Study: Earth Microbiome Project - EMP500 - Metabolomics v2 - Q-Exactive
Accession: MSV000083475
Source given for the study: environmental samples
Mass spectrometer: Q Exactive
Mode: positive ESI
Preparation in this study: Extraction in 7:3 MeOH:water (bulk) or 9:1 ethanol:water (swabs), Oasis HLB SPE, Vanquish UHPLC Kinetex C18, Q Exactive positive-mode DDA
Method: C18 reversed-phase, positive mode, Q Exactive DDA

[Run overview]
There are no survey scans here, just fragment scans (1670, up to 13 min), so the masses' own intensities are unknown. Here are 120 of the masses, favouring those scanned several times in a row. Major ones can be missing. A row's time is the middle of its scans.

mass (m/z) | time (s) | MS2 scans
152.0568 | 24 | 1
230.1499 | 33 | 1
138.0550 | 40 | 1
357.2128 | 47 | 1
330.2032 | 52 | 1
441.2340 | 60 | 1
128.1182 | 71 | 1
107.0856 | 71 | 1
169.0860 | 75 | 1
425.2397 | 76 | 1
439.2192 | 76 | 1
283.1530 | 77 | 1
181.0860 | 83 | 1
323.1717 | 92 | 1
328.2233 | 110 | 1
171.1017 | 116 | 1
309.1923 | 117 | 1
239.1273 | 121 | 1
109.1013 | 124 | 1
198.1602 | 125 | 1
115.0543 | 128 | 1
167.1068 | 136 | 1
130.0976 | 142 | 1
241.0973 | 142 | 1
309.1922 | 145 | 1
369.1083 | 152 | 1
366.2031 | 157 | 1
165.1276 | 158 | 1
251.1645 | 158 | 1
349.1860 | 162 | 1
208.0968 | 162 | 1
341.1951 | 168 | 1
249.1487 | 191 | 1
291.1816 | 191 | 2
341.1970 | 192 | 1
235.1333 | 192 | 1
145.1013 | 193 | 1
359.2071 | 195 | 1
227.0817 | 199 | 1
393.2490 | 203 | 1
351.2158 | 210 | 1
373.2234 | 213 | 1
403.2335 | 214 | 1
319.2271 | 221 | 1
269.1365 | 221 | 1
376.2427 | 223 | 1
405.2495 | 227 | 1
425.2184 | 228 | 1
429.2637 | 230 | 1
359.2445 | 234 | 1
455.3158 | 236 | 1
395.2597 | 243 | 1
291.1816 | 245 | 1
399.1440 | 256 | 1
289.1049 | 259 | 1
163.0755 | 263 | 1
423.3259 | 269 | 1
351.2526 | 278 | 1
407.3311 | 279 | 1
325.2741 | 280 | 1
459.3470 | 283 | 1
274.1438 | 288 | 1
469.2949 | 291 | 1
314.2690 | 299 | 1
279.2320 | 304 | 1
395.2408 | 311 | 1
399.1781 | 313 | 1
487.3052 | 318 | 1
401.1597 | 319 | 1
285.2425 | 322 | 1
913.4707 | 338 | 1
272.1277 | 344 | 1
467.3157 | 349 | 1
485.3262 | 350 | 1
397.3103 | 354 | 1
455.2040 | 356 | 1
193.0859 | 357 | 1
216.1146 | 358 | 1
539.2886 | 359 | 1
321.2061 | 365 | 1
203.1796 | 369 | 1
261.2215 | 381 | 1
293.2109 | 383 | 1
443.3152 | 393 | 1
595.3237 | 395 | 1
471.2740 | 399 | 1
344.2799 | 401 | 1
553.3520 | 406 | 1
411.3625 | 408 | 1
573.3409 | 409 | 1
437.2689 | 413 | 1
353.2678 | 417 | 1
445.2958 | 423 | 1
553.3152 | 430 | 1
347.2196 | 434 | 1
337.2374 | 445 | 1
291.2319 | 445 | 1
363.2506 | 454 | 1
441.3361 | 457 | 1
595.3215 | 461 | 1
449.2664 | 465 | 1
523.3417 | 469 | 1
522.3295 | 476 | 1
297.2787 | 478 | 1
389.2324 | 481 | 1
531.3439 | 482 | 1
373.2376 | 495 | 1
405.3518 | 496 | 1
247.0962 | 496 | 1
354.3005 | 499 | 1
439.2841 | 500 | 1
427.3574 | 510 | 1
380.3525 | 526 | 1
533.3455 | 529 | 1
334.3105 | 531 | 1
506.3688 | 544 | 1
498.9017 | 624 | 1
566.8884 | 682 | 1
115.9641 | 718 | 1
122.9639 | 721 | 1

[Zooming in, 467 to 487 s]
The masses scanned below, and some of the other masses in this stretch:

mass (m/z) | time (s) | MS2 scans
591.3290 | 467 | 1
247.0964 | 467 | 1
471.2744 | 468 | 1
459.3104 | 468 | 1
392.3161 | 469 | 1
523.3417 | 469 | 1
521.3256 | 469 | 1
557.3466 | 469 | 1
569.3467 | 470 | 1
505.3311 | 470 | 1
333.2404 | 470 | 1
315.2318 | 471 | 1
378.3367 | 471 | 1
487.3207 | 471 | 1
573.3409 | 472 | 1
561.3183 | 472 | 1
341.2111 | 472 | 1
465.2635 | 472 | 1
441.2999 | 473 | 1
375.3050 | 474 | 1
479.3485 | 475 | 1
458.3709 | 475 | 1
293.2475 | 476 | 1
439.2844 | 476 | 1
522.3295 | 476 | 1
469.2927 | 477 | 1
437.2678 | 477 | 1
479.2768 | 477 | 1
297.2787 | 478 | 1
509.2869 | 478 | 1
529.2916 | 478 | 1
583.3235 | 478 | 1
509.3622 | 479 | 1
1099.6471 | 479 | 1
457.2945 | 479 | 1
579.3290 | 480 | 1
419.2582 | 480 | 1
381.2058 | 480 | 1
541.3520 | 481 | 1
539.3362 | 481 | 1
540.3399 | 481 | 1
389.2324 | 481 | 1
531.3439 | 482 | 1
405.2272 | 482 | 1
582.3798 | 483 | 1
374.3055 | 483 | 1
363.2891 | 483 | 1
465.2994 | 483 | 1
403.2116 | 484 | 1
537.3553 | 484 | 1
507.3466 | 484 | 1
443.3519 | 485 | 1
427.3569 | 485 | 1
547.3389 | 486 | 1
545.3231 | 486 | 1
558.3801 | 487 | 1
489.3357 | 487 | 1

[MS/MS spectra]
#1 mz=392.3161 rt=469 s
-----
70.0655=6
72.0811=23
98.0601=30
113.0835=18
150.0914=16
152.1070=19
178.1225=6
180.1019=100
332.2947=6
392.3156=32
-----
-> Likely formula C24H41NO3 ([M+H]+, ion C24H42NO3+). Estimated probability 0.72.
Peak formulas, by exact mass:
  70.0655: C4H8N+
  72.0811: C4H10N+
  98.0601: C5H8NO+
  150.0914: C9H12NO+
  152.1070: C9H14NO+
  178.1225: C11H16NO+
  180.1019: C10H14NO2+
  332.2947: C22H38NO+ (loss of C2H4O2)
  392.3156: precursor

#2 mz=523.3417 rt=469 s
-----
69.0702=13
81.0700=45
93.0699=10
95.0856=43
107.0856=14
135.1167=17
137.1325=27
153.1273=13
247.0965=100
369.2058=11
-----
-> Tentative composition C31H48NaO5+. This ion alone may not settle the call. Estimated probability 0.58.
Peak formulas, by exact mass:
  69.0702: C5H9+
  81.0700: C6H9+
  93.0699: C7H9+
  95.0856: C7H11+
  107.0856: C8H11+
  137.1325: C10H17+
  153.1273: C10H17O+
  247.0965: C14H15O4+
  369.2058: C23H29O4+

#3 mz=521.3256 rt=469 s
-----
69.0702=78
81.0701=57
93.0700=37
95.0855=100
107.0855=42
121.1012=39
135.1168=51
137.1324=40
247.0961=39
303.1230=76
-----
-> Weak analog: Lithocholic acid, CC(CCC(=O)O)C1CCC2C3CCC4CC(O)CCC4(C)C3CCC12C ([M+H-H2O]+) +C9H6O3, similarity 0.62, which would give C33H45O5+. Tentative formulas, best first: C33H45O5+, score 0.78. Assuming C33H45O5+: peaks explained: 303.1230 C17H19O5+, 247.0961 C14H15O4+, 137.1324 C10H17+, 107.0855 C8H11+, 95.0855 C7H11+, 93.0700 C7H9+, 81.0701 C6H9+, 69.0702 C5H9+.

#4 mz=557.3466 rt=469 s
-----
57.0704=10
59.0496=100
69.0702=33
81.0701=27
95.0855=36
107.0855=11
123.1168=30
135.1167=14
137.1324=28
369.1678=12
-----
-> Tentative composition C31H50NaO7+. This ion alone may not settle the call. Estimated probability 0.66.
Peak formulas, by exact mass:
  57.0704: C4H9+
  59.0496: C3H7O+
  69.0702: C5H9+
  81.0701: C6H9+
  95.0855: C7H11+
  107.0855: C8H11+
  137.1324: C10H17+
  369.1678: C20H26NaO5+

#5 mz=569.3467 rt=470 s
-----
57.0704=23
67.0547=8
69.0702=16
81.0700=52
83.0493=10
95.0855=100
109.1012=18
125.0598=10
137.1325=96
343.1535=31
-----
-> Tentative composition C34H49O7+. Estimated probability 0.53.
Peak formulas, by exact mass:
  57.0704: C4H9+
  67.0547: C5H7+
  69.0702: C5H9+
  81.0700: C6H9+
  83.0493: C5H7O+
  95.0855: C7H11+
  109.1012: C8H13+
  125.0598: C7H9O2+
  137.1325: C10H17+
  343.1535: C20H23O5+

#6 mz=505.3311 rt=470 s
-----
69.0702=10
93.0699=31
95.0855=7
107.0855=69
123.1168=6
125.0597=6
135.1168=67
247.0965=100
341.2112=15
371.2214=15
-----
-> Precursor ion composition C33H45O4+; no structure assigned.
Peak formulas, by exact mass:
  69.0702: C5H9+
  93.0699: C7H9+
  95.0855: C7H11+
  107.0855: C8H11+
  125.0597: C7H9O2+
  247.0965: C14H15O4+
  341.2112: C22H29O3+
  371.2214: C23H31O4+

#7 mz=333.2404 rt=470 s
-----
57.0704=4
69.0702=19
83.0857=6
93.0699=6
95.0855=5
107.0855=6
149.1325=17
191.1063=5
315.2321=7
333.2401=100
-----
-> Tentatively the lipid FA 18:2;O methyl ester (C19H34O3, [M+Na]+). This ion alone may not settle the call. Estimated probability 0.60.
Peak formulas, by exact mass:
  57.0704: C4H9+
  69.0702: C5H9+
  83.0857: C6H11+
  93.0699: C7H9+
  95.0855: C7H11+
  107.0855: C8H11+
  149.1325: C11H17+
  333.2401: precursor

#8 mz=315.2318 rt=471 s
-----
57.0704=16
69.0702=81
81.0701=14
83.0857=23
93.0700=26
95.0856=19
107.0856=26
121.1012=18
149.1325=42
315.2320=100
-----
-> The ion is C21H31O2+. Estimated probability 1.00.
Peak formulas, by exact mass:
  57.0704: C4H9+
  69.0702: C5H9+
  81.0701: C6H9+
  83.0857: C6H11+
  93.0700: C7H9+
  95.0856: C7H11+
  107.0856: C8H11+
  149.1325: C11H17+
  315.2320: precursor

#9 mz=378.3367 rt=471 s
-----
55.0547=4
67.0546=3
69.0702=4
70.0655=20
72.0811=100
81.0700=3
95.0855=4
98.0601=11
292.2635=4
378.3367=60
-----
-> Likely formula C24H43NO2 ([M+H]+, ion C24H44NO2+). Estimated probability 0.73.
Peak formulas, by exact mass:
  70.0655: C4H8N+
  72.0811: C4H10N+
  95.0855: C7H11+
  98.0601: C5H8NO+
  378.3367: precursor

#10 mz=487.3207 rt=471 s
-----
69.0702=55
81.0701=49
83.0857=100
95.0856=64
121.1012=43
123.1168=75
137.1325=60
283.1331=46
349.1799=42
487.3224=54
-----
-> Tentative composition C33H43O3+. This ion alone may not settle the call. Estimated probability 0.62.
Peak formulas, by exact mass:
  69.0702: C5H9+
  81.0701: C6H9+
  83.0857: C6H11+
  95.0856: C7H11+
  137.1325: C10H17+
  283.1331: C18H19O3+
  349.1799: C23H25O3+
  487.3224: precursor

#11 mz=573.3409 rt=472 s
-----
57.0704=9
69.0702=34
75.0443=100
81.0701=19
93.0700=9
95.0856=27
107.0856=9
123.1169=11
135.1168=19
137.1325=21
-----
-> Tentative composition C31H50NaO8+. This ion alone may not settle the call. Estimated probability 0.62.
Peak formulas, by exact mass:
  57.0704: C4H9+
  69.0702: C5H9+
  75.0443: C3H7O2+
  81.0701: C6H9+
  93.0700: C7H9+
  95.0856: C7H11+
  107.0856: C8H11+
  137.1325: C10H17+

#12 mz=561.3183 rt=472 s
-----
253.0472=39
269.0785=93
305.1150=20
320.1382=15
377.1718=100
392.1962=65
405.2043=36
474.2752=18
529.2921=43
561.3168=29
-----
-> Tentative composition C33H46NaO6+. This ion alone may not settle the call. Estimated probability 0.74.
Peak formulas, by exact mass:
  253.0472: C13H10NaO4+
  269.0785: C14H14NaO4+
  305.1150: C18H18NaO3+
  320.1382: C19H21NaO3+•
  377.1718: C22H26NaO4+
  392.1962: C23H29NaO4+•
  405.2043: C24H30NaO4+
  529.2921: C32H42NaO5+ (loss of CH4O)
  561.3168: precursor

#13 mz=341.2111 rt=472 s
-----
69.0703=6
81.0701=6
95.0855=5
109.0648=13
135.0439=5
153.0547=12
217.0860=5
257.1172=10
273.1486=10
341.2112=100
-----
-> The ion is C22H29O3+. Estimated probability 0.99.
Peak formulas, by exact mass:
  69.0703: C5H9+
  81.0701: C6H9+
  95.0855: C7H11+
  109.0648: C7H9O+
  135.0439: C8H7O2+
  153.0547: C8H9O3+
  217.0860: C13H13O3+
  257.1172: C16H17O3+ (loss of C6H12)
  273.1486: C17H21O3+ (loss of C5H8)
  341.2112: precursor

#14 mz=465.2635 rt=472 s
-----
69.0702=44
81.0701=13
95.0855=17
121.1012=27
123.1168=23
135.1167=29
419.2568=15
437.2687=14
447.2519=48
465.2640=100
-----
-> Tentative composition C29H37O5+. Estimated probability 0.80.
Peak formulas, by exact mass:
  69.0702: C5H9+
  81.0701: C6H9+
  95.0855: C7H11+
  437.2687: C28H37O4+ (loss of CO)
  447.2519: C29H35O4+ (loss of H2O)
  465.2640: precursor

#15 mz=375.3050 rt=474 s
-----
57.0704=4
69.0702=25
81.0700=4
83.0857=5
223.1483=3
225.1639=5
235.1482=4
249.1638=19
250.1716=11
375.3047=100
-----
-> The ion is C28H39+. Estimated probability 1.00.
Peak formulas, by exact mass:
  57.0704: C4H9+
  69.0702: C5H9+
  81.0700: C6H9+
  83.0857: C6H11+
  223.1483: C17H19+
  225.1639: C17H21+
  235.1482: C18H19+
  249.1638: C19H21+
  250.1716: C19H22+•
  375.3047: precursor

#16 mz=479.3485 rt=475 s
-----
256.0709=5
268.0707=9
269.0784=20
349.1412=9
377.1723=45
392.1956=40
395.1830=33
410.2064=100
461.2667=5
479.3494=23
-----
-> Tentative composition C30H48NaO3+. A better scan would help confirm this. Some main peaks are unassigned, so the spectrum may be mixed.

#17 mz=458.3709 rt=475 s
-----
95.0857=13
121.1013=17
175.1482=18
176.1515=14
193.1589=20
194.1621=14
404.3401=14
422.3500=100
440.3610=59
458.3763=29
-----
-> Tentative composition C30H49O3+. The selected precursor is its M+1 isotope peak.

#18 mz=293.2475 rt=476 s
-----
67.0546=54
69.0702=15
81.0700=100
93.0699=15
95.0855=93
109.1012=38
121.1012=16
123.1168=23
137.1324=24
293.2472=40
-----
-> Tentatively the lipid FA 18:3 methyl ester (C19H32O2, [M+H]+). Estimated probability 0.59.
Peak formulas, by exact mass:
  67.0546: C5H7+
  69.0702: C5H9+
  81.0700: C6H9+
  93.0699: C7H9+
  95.0855: C7H11+
  109.1012: C8H13+
  137.1324: C10H17+
  293.2472: precursor

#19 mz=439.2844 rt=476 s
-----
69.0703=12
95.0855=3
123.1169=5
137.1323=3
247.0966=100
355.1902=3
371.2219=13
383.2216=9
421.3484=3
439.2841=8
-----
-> Likely formula C28H38O4 ([M+H]+, ion C28H39O4+). Estimated probability 0.73.
Peak formulas, by exact mass:
  69.0703: C5H9+
  247.0966: C14H15O4+
  371.2219: C23H31O4+ (loss of C5H8)
  383.2216: C24H31O4+ (loss of C4H8)
  439.2841: precursor

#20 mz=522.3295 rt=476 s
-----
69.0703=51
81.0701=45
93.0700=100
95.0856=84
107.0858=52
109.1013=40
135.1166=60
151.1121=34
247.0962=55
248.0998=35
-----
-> Low-mass fragments fit 151.1121 C10H15O+, 109.1013 C8H13+, 107.0858 C8H11+, 95.0856 C7H11+, 93.0700 C7H9+, 81.0701 C6H9+, 69.0703 C5H9+.

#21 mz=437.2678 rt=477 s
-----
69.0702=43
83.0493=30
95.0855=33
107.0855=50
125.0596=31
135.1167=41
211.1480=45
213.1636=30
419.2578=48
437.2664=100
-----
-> Formula only (level 4): ion C28H37O4+; adduct uncertain.
Peak formulas, by exact mass:
  69.0702: C5H9+
  83.0493: C5H7O+
  95.0855: C7H11+
  107.0855: C8H11+
  125.0596: C7H9O2+
  211.1480: C16H19+
  213.1636: C16H21+
  419.2578: C28H35O3+ (loss of H2O)
  437.2664: precursor

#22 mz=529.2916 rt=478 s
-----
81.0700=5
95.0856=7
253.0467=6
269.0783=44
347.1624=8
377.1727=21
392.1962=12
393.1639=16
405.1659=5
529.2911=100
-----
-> Low-mass fragments fit 95.0856 C7H11+, 81.0700 C6H9+.

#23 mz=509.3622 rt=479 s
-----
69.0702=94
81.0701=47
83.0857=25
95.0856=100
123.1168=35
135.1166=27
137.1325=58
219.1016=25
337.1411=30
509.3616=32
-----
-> Tentative composition C33H49O4+. Estimated probability 0.69.
Peak formulas, by exact mass:
  69.0702: C5H9+
  81.0701: C6H9+
  83.0857: C6H11+
  95.0856: C7H11+
  137.1325: C10H17+
  219.1016: C13H15O3+
  509.3616: precursor

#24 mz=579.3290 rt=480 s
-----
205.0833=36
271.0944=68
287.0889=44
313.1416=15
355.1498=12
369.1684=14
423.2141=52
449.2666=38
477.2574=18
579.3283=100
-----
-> Likely formula C33H48O7 ([M+Na]+, ion C33H48NaO7+). Estimated probability 0.93.
Peak formulas, by exact mass:
  205.0833: C10H14NaO3+
  271.0944: C14H16NaO4+
  287.0889: C14H16NaO5+
  313.1416: C17H22NaO4+
  369.1684: C20H26NaO5+
  423.2141: C24H32NaO5+
  449.2666: C27H38NaO4+
  579.3283: precursor

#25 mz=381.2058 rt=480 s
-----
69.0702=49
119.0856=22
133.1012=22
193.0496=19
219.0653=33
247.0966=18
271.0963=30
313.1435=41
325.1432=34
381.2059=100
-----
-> Tentative composition C24H29O4+. Estimated probability 0.56.
Peak formulas, by exact mass:
  69.0702: C5H9+
  119.0856: C9H11+
  193.0496: C10H9O4+
  219.0653: C12H11O4+
  247.0966: C14H15O4+
  271.0963: C16H15O4+
  313.1435: C19H21O4+ (loss of C5H8)
  325.1432: C20H21O4+ (loss of C4H8)
  381.2059: precursor

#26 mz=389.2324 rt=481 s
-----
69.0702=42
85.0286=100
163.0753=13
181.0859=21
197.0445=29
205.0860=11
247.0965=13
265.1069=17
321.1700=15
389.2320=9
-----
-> The ion is C23H33O5+. Estimated probability 0.99.
Peak formulas, by exact mass:
  69.0702: C5H9+
  85.0286: C4H5O2+
  163.0753: C10H11O2+
  181.0859: C10H13O3+
  197.0445: C9H9O5+
  205.0860: C12H13O3+
  247.0965: C14H15O4+
  265.1069: C14H17O5+
  321.1700: C18H25O5+ (loss of C5H8)
  389.2320: precursor

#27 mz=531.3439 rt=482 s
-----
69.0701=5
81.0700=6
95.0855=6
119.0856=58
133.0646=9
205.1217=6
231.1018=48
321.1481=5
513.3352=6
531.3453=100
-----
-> Tentative formulas, best first: C33H48NaO4+, score 0.11. Low-mass fragments fit 119.0856 C9H11+, 95.0855 C7H11+, 81.0700 C6H9+, 69.0701 C5H9+.

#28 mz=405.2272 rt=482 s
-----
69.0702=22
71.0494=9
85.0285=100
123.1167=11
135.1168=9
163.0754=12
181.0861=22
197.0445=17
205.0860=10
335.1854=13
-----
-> The ion is C23H33O6+. Estimated probability 0.99.
Peak formulas, by exact mass:
  69.0702: C5H9+
  71.0494: C4H7O+
  85.0285: C4H5O2+
  163.0754: C10H11O2+
  181.0861: C10H13O3+
  197.0445: C9H9O5+
  205.0860: C12H13O3+
  335.1854: C19H27O5+ (loss of C4H6O)

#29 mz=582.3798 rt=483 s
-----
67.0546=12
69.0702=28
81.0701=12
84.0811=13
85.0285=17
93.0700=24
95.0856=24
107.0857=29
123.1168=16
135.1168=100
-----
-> Tentative composition C35H52NO6+. Estimated probability 0.53.
Peak formulas, by exact mass:
  67.0546: C5H7+
  69.0702: C5H9+
  81.0701: C6H9+
  84.0811: C5H10N+
  85.0285: C4H5O2+
  93.0700: C7H9+
  95.0856: C7H11+
  107.0857: C8H11+

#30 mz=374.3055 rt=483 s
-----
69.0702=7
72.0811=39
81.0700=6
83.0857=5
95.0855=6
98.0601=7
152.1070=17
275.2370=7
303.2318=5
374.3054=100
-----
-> The ion is C24H40NO2+. Estimated probability 1.00.
Peak formulas, by exact mass:
  69.0702: C5H9+
  72.0811: C4H10N+
  81.0700: C6H9+
  83.0857: C6H11+
  95.0855: C7H11+
  98.0601: C5H8NO+
  152.1070: C9H14NO+
  275.2370: C19H31O+ (loss of C5H9NO)
  303.2318: C20H31O2+ (loss of C4H9N)
  374.3054: precursor

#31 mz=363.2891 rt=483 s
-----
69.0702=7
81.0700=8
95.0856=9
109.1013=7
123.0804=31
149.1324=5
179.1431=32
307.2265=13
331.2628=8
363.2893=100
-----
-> Likely formula C23H38O3 ([M+H]+, ion C23H39O3+). Estimated probability 0.72.
Possible structures for C23H38O3 [M+H]+ (probability):
  methyl 11-(3,4-dimethyl-5-pentylfuran-2-yl)undec-10-enoate, CCCCCc1oc(C=CCCCCCCCCC(=O)OC)c(C)c1C, p=0.29
  something else, p=0.71
Peak formulas, by exact mass:
  69.0702: C5H9+
  81.0700: C6H9+
  95.0856: C7H11+
  109.1013: C8H13+
  123.0804: C8H11O+
  149.1324: C11H17+
  179.1431: C12H19O+
  307.2265: C19H31O3+ (loss of C4H8)
  331.2628: C22H35O2+ (loss of CH4O)
  363.2893: precursor

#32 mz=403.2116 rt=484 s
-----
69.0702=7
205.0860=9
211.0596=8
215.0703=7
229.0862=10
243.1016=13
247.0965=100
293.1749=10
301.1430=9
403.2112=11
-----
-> Likely formula C23H30O6 ([M+H]+, ion C23H31O6+). Estimated probability 0.82.
Peak formulas, by exact mass:
  69.0702: C5H9+
  205.0860: C12H13O3+
  211.0596: C10H11O5+
  215.0703: C13H11O3+
  229.0862: C14H13O3+
  243.1016: C15H15O3+
  247.0965: C14H15O4+
  293.1749: C17H25O4+
  301.1430: C18H21O4+
  403.2112: precursor

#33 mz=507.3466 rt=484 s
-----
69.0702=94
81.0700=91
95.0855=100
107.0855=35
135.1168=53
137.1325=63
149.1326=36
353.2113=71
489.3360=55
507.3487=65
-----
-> The ion is C33H47O4+. Estimated probability 0.99.
Peak formulas, by exact mass:
  69.0702: C5H9+
  81.0700: C6H9+
  95.0855: C7H11+
  107.0855: C8H11+
  137.1325: C10H17+
  149.1326: C11H17+
  353.2113: C23H29O3+
  489.3360: C33H45O3+ (loss of H2O)
  507.3487: precursor

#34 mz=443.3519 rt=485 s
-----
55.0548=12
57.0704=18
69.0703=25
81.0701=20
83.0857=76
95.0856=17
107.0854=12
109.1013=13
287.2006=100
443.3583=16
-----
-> Likely formula C29H46O3 ([M+H]+, ion C29H47O3+). Estimated probability 0.88.
Peak formulas, by exact mass:
  55.0548: C4H7+
  57.0704: C4H9+
  69.0703: C5H9+
  81.0701: C6H9+
  83.0857: C6H11+
  95.0856: C7H11+
  107.0854: C8H11+
  109.1013: C8H13+
  287.2006: C19H27O2+

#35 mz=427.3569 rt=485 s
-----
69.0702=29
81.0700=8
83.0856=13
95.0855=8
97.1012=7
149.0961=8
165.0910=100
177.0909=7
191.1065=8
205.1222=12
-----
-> The ion is C29H47O2+. Estimated probability 0.99.
Peak formulas, by exact mass:
  69.0702: C5H9+
  81.0700: C6H9+
  83.0856: C6H11+
  95.0855: C7H11+
  97.1012: C7H13+
  149.0961: C10H13O+
  165.0910: C10H13O2+
  177.0909: C11H13O2+
  191.1065: C12H15O2+
  205.1222: C13H17O2+

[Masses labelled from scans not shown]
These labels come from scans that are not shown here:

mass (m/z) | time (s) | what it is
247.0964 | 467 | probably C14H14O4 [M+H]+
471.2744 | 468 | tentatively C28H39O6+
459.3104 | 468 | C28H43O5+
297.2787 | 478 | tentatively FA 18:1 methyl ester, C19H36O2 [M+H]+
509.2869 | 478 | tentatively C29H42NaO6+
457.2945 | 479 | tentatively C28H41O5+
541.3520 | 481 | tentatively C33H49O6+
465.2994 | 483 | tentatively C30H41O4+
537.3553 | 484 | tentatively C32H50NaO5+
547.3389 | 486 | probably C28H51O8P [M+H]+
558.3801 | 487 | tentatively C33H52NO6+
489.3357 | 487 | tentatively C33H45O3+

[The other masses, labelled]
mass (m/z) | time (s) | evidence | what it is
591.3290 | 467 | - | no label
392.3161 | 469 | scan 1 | probably C24H41NO3 [M+H]+
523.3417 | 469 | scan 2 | tentatively C31H48NaO5+
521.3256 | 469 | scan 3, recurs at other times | no label (perhaps background, or a peak's tail)
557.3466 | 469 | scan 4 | tentatively C31H50NaO7+
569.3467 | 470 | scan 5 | tentatively C34H49O7+
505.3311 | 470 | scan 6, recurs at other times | C33H45O4+ (perhaps background, or a peak's tail)
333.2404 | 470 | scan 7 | tentatively FA 18:2;O methyl ester, C19H34O3 [M+Na]+
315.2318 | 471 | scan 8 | C21H31O2+
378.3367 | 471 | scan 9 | probably C24H43NO2 [M+H]+
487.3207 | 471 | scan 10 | tentatively C33H43O3+
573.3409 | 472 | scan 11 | tentatively C31H50NaO8+
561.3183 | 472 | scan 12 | tentatively C33H46NaO6+
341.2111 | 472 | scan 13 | C22H29O3+
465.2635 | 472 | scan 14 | tentatively C29H37O5+
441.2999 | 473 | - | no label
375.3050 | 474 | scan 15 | C28H39+
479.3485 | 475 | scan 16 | tentatively C30H48NaO3+ (the spectrum may be mixed)
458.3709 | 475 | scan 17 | perhaps an isotope peak of C30H49O3+
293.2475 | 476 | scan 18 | tentatively FA 18:3 methyl ester, C19H32O2 [M+H]+
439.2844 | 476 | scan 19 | probably C28H38O4 [M+H]+
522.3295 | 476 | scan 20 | no label
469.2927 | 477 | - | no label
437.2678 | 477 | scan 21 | C28H37O4+
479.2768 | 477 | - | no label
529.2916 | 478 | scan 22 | no label
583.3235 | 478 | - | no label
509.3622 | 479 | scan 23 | tentatively C33H49O4+
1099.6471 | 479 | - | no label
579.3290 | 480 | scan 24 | probably C33H48O7 [M+Na]+
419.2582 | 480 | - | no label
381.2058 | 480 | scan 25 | tentatively C24H29O4+
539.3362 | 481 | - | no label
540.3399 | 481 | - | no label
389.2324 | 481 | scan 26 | C23H33O5+
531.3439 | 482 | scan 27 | no label
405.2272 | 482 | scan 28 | C23H33O6+
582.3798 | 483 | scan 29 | tentatively C35H52NO6+
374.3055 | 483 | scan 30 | C24H40NO2+
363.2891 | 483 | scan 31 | probably C23H38O3 [M+H]+
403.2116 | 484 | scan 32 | probably C23H30O6 [M+H]+
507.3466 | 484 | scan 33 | C33H47O4+
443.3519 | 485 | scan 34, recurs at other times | probably C29H46O3 [M+H]+ (perhaps background, or a peak's tail)
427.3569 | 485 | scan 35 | C29H47O2+
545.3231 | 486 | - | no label